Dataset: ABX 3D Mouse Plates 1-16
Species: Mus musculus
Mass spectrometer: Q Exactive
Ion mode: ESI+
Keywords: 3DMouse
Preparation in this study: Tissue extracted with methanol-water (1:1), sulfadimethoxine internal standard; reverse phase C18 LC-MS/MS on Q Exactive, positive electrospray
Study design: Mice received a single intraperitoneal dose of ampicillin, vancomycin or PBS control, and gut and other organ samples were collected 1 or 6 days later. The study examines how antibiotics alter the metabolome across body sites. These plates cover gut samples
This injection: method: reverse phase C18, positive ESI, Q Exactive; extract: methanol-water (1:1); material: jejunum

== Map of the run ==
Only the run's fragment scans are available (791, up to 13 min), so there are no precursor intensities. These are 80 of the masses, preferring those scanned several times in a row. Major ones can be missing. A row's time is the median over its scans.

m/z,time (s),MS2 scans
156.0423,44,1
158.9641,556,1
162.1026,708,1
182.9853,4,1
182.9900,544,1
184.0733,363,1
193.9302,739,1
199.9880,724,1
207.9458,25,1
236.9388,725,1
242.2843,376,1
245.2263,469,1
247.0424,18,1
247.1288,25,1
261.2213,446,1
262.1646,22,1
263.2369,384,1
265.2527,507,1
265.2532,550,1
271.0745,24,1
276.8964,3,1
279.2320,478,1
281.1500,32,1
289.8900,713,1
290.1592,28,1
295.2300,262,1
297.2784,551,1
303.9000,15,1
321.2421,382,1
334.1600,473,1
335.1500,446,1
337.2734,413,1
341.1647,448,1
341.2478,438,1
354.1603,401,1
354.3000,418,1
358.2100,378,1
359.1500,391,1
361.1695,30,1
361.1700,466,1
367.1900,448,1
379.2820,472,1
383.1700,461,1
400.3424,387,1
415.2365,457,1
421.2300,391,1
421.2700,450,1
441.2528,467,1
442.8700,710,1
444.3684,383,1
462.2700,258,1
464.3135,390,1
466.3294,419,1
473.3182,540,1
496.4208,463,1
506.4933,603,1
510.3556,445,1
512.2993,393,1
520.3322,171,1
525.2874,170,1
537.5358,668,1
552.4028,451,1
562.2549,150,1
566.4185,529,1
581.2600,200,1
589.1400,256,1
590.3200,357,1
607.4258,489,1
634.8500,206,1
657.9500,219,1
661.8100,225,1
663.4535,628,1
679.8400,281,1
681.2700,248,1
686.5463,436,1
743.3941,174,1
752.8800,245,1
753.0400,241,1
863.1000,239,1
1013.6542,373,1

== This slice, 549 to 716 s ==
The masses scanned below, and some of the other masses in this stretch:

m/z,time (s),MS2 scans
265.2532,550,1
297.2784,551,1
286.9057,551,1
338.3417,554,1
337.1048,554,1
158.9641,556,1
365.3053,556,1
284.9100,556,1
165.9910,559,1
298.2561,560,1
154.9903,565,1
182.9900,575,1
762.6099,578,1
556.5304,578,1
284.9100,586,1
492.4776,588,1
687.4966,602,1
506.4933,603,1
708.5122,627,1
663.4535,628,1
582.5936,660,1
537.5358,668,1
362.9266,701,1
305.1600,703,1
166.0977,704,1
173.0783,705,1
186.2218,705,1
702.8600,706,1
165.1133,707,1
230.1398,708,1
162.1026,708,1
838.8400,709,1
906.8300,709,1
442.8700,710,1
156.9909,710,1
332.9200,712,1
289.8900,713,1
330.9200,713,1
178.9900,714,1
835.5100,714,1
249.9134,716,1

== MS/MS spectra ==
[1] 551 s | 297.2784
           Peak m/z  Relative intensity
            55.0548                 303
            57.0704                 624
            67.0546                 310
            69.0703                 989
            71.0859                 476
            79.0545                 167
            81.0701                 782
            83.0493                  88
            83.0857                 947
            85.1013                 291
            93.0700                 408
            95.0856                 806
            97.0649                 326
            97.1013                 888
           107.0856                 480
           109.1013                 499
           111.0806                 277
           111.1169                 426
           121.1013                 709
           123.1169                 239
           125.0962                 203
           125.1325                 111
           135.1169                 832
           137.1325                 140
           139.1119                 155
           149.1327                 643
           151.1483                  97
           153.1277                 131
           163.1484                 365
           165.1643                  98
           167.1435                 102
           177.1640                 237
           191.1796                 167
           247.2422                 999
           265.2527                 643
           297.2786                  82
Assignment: A weak lead: FA 18:1 methyl ester, C19H36O2, [M+H]+. (p = 0.65).
Annotated peaks: 55.0548 C4H7+ | 57.0704 C4H9+ | 67.0546 C5H7+ | 69.0703 C5H9+ | 71.0859 C5H11+ | 79.0545 C6H7+ | 81.0701 C6H9+ | 83.0493 C5H7O+ | 83.0857 C6H11+ | 85.1013 C6H13+ | 93.0700 C7H9+ | 95.0856 C7H11+ | 97.0649 C6H9O+ | 97.1013 C7H13+ | 107.0856 C8H11+ | 109.1013 C8H13+ | 111.0806 C7H11O+ | 111.1169 C8H15+ | 121.1013 C9H13+ | 123.1169 C9H15+ | 125.0962 C8H13O+ | 125.1325 C9H17+ | 135.1169 C10H15+ | 137.1325 C10H17+ | 139.1119 C9H15O+ | 149.1327 C11H17+ | 151.1483 C11H19+ | 153.1277 C10H17O+ | 163.1484 C12H19+ | 165.1643 C12H21+ | 167.1435 C11H19O+ | 247.2422 C18H31+ | 265.2527 C18H33O+ (loss of CH4O) | 297.2786 C19H37O2+ precursor

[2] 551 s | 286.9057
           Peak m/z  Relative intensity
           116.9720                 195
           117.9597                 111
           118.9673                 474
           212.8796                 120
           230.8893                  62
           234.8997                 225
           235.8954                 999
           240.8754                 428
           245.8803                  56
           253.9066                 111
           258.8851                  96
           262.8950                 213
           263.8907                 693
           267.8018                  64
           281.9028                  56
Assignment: Likely inorganic or metal-containing ion. (p = 0.80)

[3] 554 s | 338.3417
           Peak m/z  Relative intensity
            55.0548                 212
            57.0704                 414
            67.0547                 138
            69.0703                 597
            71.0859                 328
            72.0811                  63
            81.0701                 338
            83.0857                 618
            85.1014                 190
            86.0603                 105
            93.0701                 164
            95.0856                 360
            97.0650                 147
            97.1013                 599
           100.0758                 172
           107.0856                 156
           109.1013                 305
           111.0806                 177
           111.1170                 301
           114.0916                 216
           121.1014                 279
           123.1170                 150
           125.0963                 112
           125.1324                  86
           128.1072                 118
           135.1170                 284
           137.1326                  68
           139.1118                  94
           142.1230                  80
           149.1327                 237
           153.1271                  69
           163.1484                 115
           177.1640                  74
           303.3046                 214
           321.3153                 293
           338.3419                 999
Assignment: Ion C22H44NO+, likely [M+H]+ of C22H43NO; structure open. (p = 0.95). Class: Fatty Acyls.
Annotated peaks: 55.0548 C4H7+ | 57.0704 C4H9+ | 67.0547 C5H7+ | 69.0703 C5H9+ | 71.0859 C5H11+ | 72.0811 C4H10N+ | 81.0701 C6H9+ | 83.0857 C6H11+ | 85.1014 C6H13+ | 86.0603 C4H8NO+ | 93.0701 C7H9+ | 95.0856 C7H11+ | 97.0650 C6H9O+ | 97.1013 C7H13+ | 100.0758 C5H10NO+ | 107.0856 C8H11+ | 109.1013 C8H13+ | 111.0806 C7H11O+ | 111.1170 C8H15+ | 114.0916 C6H12NO+ | 121.1014 C9H13+ | 123.1170 C9H15+ | 125.0963 C8H13O+ | 125.1324 C9H17+ | 128.1072 C7H14NO+ | 135.1170 C10H15+ | 137.1326 C10H17+ | 139.1118 C9H15O+ | 142.1230 C8H16NO+ | 149.1327 C11H17+ | 153.1271 C10H17O+ | 163.1484 C12H19+ | 177.1640 C13H21+ | 303.3046 C22H39+ (loss of H2O + NH3) | 321.3153 C22H41O+ (loss of NH3) | 338.3419 C22H44NO+ precursor

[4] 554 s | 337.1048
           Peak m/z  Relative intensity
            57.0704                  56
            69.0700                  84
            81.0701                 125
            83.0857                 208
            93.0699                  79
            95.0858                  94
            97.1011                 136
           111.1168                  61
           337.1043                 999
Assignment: Ion C18H18NaO5+, likely [M+Na]+ of C18H18O5; structure open. This scan alone may not settle the call. (p = 0.75).
Annotated peaks: 57.0704 C4H9+ | 69.0700 C5H9+ | 81.0701 C6H9+ | 83.0857 C6H11+ | 93.0699 C7H9+ | 95.0858 C7H11+ | 97.1011 C7H13+ | 337.1043 C18H18NaO5+ precursor

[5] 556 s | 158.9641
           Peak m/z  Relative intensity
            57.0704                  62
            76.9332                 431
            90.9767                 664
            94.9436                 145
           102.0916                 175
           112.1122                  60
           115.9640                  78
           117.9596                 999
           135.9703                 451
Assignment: Likely salt cluster ion. (p = 0.80)

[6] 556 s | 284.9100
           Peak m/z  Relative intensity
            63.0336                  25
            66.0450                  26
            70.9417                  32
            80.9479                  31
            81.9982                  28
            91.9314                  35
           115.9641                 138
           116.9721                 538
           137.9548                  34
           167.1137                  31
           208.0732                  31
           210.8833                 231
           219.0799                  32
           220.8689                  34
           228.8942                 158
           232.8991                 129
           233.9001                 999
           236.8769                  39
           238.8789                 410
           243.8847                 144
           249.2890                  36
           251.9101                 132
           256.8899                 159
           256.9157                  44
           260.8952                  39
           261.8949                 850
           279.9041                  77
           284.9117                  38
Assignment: Likely inorganic or metal-containing ion. (p = 0.80)

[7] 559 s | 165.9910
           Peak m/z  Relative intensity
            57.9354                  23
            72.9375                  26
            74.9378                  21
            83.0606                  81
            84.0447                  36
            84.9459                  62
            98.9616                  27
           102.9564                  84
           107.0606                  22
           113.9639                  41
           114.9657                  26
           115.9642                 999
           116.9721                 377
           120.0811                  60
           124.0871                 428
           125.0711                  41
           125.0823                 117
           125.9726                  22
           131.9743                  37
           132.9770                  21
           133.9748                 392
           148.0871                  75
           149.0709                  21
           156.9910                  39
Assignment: Likely inorganic or metal-containing ion. (p = 0.80)

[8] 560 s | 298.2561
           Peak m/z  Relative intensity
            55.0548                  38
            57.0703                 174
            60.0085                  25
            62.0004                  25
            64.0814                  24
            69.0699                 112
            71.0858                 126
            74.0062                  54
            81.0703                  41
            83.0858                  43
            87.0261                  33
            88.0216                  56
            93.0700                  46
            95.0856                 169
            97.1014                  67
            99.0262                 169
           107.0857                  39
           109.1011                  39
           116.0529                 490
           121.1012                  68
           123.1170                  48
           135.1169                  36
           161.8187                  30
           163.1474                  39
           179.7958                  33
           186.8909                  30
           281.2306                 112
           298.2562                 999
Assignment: Ion formula C18H36NS+; adduct and structure open. This scan alone may not settle the call. (p = 0.93).
Annotated peaks: 55.0548 C4H7+ | 57.0703 C4H9+ | 69.0699 C5H9+ | 71.0858 C5H11+ | 74.0062 C2H4NS+ | 81.0703 C6H9+ | 83.0858 C6H11+ | 87.0261 C4H7S+ | 88.0216 C3H6NS+ | 93.0700 C7H9+ | 95.0856 C7H11+ | 97.1014 C7H13+ | 99.0262 C5H7S+ | 107.0857 C8H11+ | 109.1011 C8H13+ | 116.0529 C5H10NS+ | 121.1012 C9H13+ | 123.1170 C9H15+ | 135.1169 C10H15+ | 163.1474 C12H19+ | 281.2306 C18H33S+ (loss of NH3) | 298.2562 C18H36NS+ precursor

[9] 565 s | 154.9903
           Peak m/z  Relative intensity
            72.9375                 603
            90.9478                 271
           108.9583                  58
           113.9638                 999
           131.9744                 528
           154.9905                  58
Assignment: Likely inorganic or metal-containing ion. (p = 0.80)

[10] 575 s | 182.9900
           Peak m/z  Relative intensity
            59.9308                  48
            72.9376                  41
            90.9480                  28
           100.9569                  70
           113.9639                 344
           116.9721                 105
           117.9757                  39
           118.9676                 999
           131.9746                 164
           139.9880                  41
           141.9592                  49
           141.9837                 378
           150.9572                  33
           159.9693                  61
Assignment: Likely inorganic or metal-containing ion. (p = 0.80)

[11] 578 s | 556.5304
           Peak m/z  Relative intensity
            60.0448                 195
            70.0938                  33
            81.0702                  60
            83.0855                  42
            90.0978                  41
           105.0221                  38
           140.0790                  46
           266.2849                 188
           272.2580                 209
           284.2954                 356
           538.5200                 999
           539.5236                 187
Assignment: Probably Cer 34:0;O3, C34H69NO4, as [M+H]+. (p = 0.80).
Annotated peaks: 60.0448 C2H6NO+ | 81.0702 C6H9+ | 83.0855 C6H11+ | 266.2849 C18H36N+ | 272.2580 C16H34NO2+ | 284.2954 C18H38NO+ | 538.5200 C34H68NO3+ (loss of H2O)

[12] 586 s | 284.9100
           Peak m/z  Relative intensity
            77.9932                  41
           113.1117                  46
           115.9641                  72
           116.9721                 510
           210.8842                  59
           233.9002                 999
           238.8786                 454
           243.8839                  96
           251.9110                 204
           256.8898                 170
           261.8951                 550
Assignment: Likely inorganic or metal-containing ion. (p = 0.80)

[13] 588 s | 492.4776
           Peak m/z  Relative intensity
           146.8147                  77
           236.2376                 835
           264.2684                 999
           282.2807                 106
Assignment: A weak lead: Cer 32:1;O2, C32H63NO3, [M+H-H2O]+. (p = 0.68).
Annotated peaks: 236.2376 C16H30N+ | 264.2684 C18H34N+ | 282.2807 C18H36NO+

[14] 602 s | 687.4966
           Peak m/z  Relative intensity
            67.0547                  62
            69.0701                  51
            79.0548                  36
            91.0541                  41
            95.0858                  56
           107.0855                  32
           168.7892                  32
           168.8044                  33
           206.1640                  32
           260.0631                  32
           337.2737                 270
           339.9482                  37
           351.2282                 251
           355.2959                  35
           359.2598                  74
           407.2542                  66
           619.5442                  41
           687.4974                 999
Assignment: Ion formula probably C43H68NaO5+.
Annotated peaks: 67.0547 C5H7+ | 69.0701 C5H9+ | 79.0548 C6H7+ | 91.0541 C7H7+ | 95.0858 C7H11+ | 107.0855 C8H11+ | 337.2737 C21H37O3+ | 359.2598 C23H35O3+ | 687.4974 C43H68NaO5+ precursor

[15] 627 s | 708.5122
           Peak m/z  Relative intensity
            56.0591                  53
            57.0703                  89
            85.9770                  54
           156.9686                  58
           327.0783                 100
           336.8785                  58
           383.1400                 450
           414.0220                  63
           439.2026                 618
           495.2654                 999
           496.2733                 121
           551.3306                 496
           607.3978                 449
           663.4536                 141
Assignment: Neutral losses: C2H7N to 663.4536. Fragments with one fitting formula: 57.0703 C4H9+. Formula candidates: C44H71NO4P+ 0.15. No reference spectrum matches.

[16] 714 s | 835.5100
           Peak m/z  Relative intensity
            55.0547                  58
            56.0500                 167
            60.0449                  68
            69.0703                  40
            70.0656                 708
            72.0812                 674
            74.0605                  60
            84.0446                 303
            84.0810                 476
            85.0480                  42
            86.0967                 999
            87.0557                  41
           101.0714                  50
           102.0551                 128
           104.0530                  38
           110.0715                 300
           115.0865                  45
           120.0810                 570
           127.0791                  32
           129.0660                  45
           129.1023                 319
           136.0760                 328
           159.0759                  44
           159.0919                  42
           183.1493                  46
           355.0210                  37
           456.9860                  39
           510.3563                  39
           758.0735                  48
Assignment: Fragments with one fitting formula: 136.0760 C8H10NO+, 129.1023 C6H13N2O+, 120.0810 C8H10N+, 110.0715 C5H8N3+, 102.0551 C4H8NO2+, 101.0714 C4H9N2O+, 86.0967 C5H12N+, 84.0810 C5H10N+, 84.0446 C4H6NO+, 74.0605 C3H8NO+, 72.0812 C4H10N+, 70.0656 C4H8N+, 60.0449 C2H6NO+, 56.0500 C3H6N+, 55.0547 C4H7+. Possible markers: 136.0760 (tyrosine immonium), 120.0810 (phenylalanine immonium), 110.0715 (histidine immonium). No formula scored well. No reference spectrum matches.

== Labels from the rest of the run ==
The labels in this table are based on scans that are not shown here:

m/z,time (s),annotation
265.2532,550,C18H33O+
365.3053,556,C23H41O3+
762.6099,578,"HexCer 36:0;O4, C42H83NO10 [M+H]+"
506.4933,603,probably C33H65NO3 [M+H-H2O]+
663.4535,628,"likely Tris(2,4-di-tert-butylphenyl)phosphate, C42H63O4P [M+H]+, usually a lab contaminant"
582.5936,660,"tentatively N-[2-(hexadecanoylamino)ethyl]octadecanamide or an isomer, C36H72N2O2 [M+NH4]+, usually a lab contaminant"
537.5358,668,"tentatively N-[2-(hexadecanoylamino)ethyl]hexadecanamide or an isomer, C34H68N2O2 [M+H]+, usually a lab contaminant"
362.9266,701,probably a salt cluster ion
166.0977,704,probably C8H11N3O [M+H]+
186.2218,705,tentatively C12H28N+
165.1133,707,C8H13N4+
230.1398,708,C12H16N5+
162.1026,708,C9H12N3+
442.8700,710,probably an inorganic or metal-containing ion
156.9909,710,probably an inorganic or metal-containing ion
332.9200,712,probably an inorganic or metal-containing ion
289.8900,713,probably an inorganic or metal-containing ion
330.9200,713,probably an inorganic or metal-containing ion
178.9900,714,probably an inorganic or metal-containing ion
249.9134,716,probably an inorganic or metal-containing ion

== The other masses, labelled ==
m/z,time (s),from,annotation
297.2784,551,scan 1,"tentatively FA 18:1 methyl ester, C19H36O2 [M+H]+"
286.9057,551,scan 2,probably an inorganic or metal-containing ion
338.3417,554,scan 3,probably C22H43NO [M+H]+
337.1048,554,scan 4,probably C18H18O5 [M+Na]+
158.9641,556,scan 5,probably a salt cluster ion
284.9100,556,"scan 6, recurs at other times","probably an inorganic or metal-containing ion (perhaps background, or a peak's tail)"
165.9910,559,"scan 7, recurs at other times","probably an inorganic or metal-containing ion (perhaps background, or a peak's tail)"
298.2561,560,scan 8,probably C18H36NS+
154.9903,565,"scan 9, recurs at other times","probably an inorganic or metal-containing ion (perhaps background, or a peak's tail)"
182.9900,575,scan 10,probably an inorganic or metal-containing ion
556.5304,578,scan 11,"likely Cer 34:0;O3, C34H69NO4 [M+H]+"
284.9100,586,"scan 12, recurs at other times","probably an inorganic or metal-containing ion (perhaps background, or a peak's tail)"
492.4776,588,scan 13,"tentatively Cer 32:1;O2, C32H63NO3 [M+H-H2O]+"
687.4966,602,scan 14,tentatively C43H68NaO5+
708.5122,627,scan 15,unassigned
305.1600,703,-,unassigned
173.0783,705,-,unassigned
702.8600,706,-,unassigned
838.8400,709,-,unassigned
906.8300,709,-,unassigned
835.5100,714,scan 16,unassigned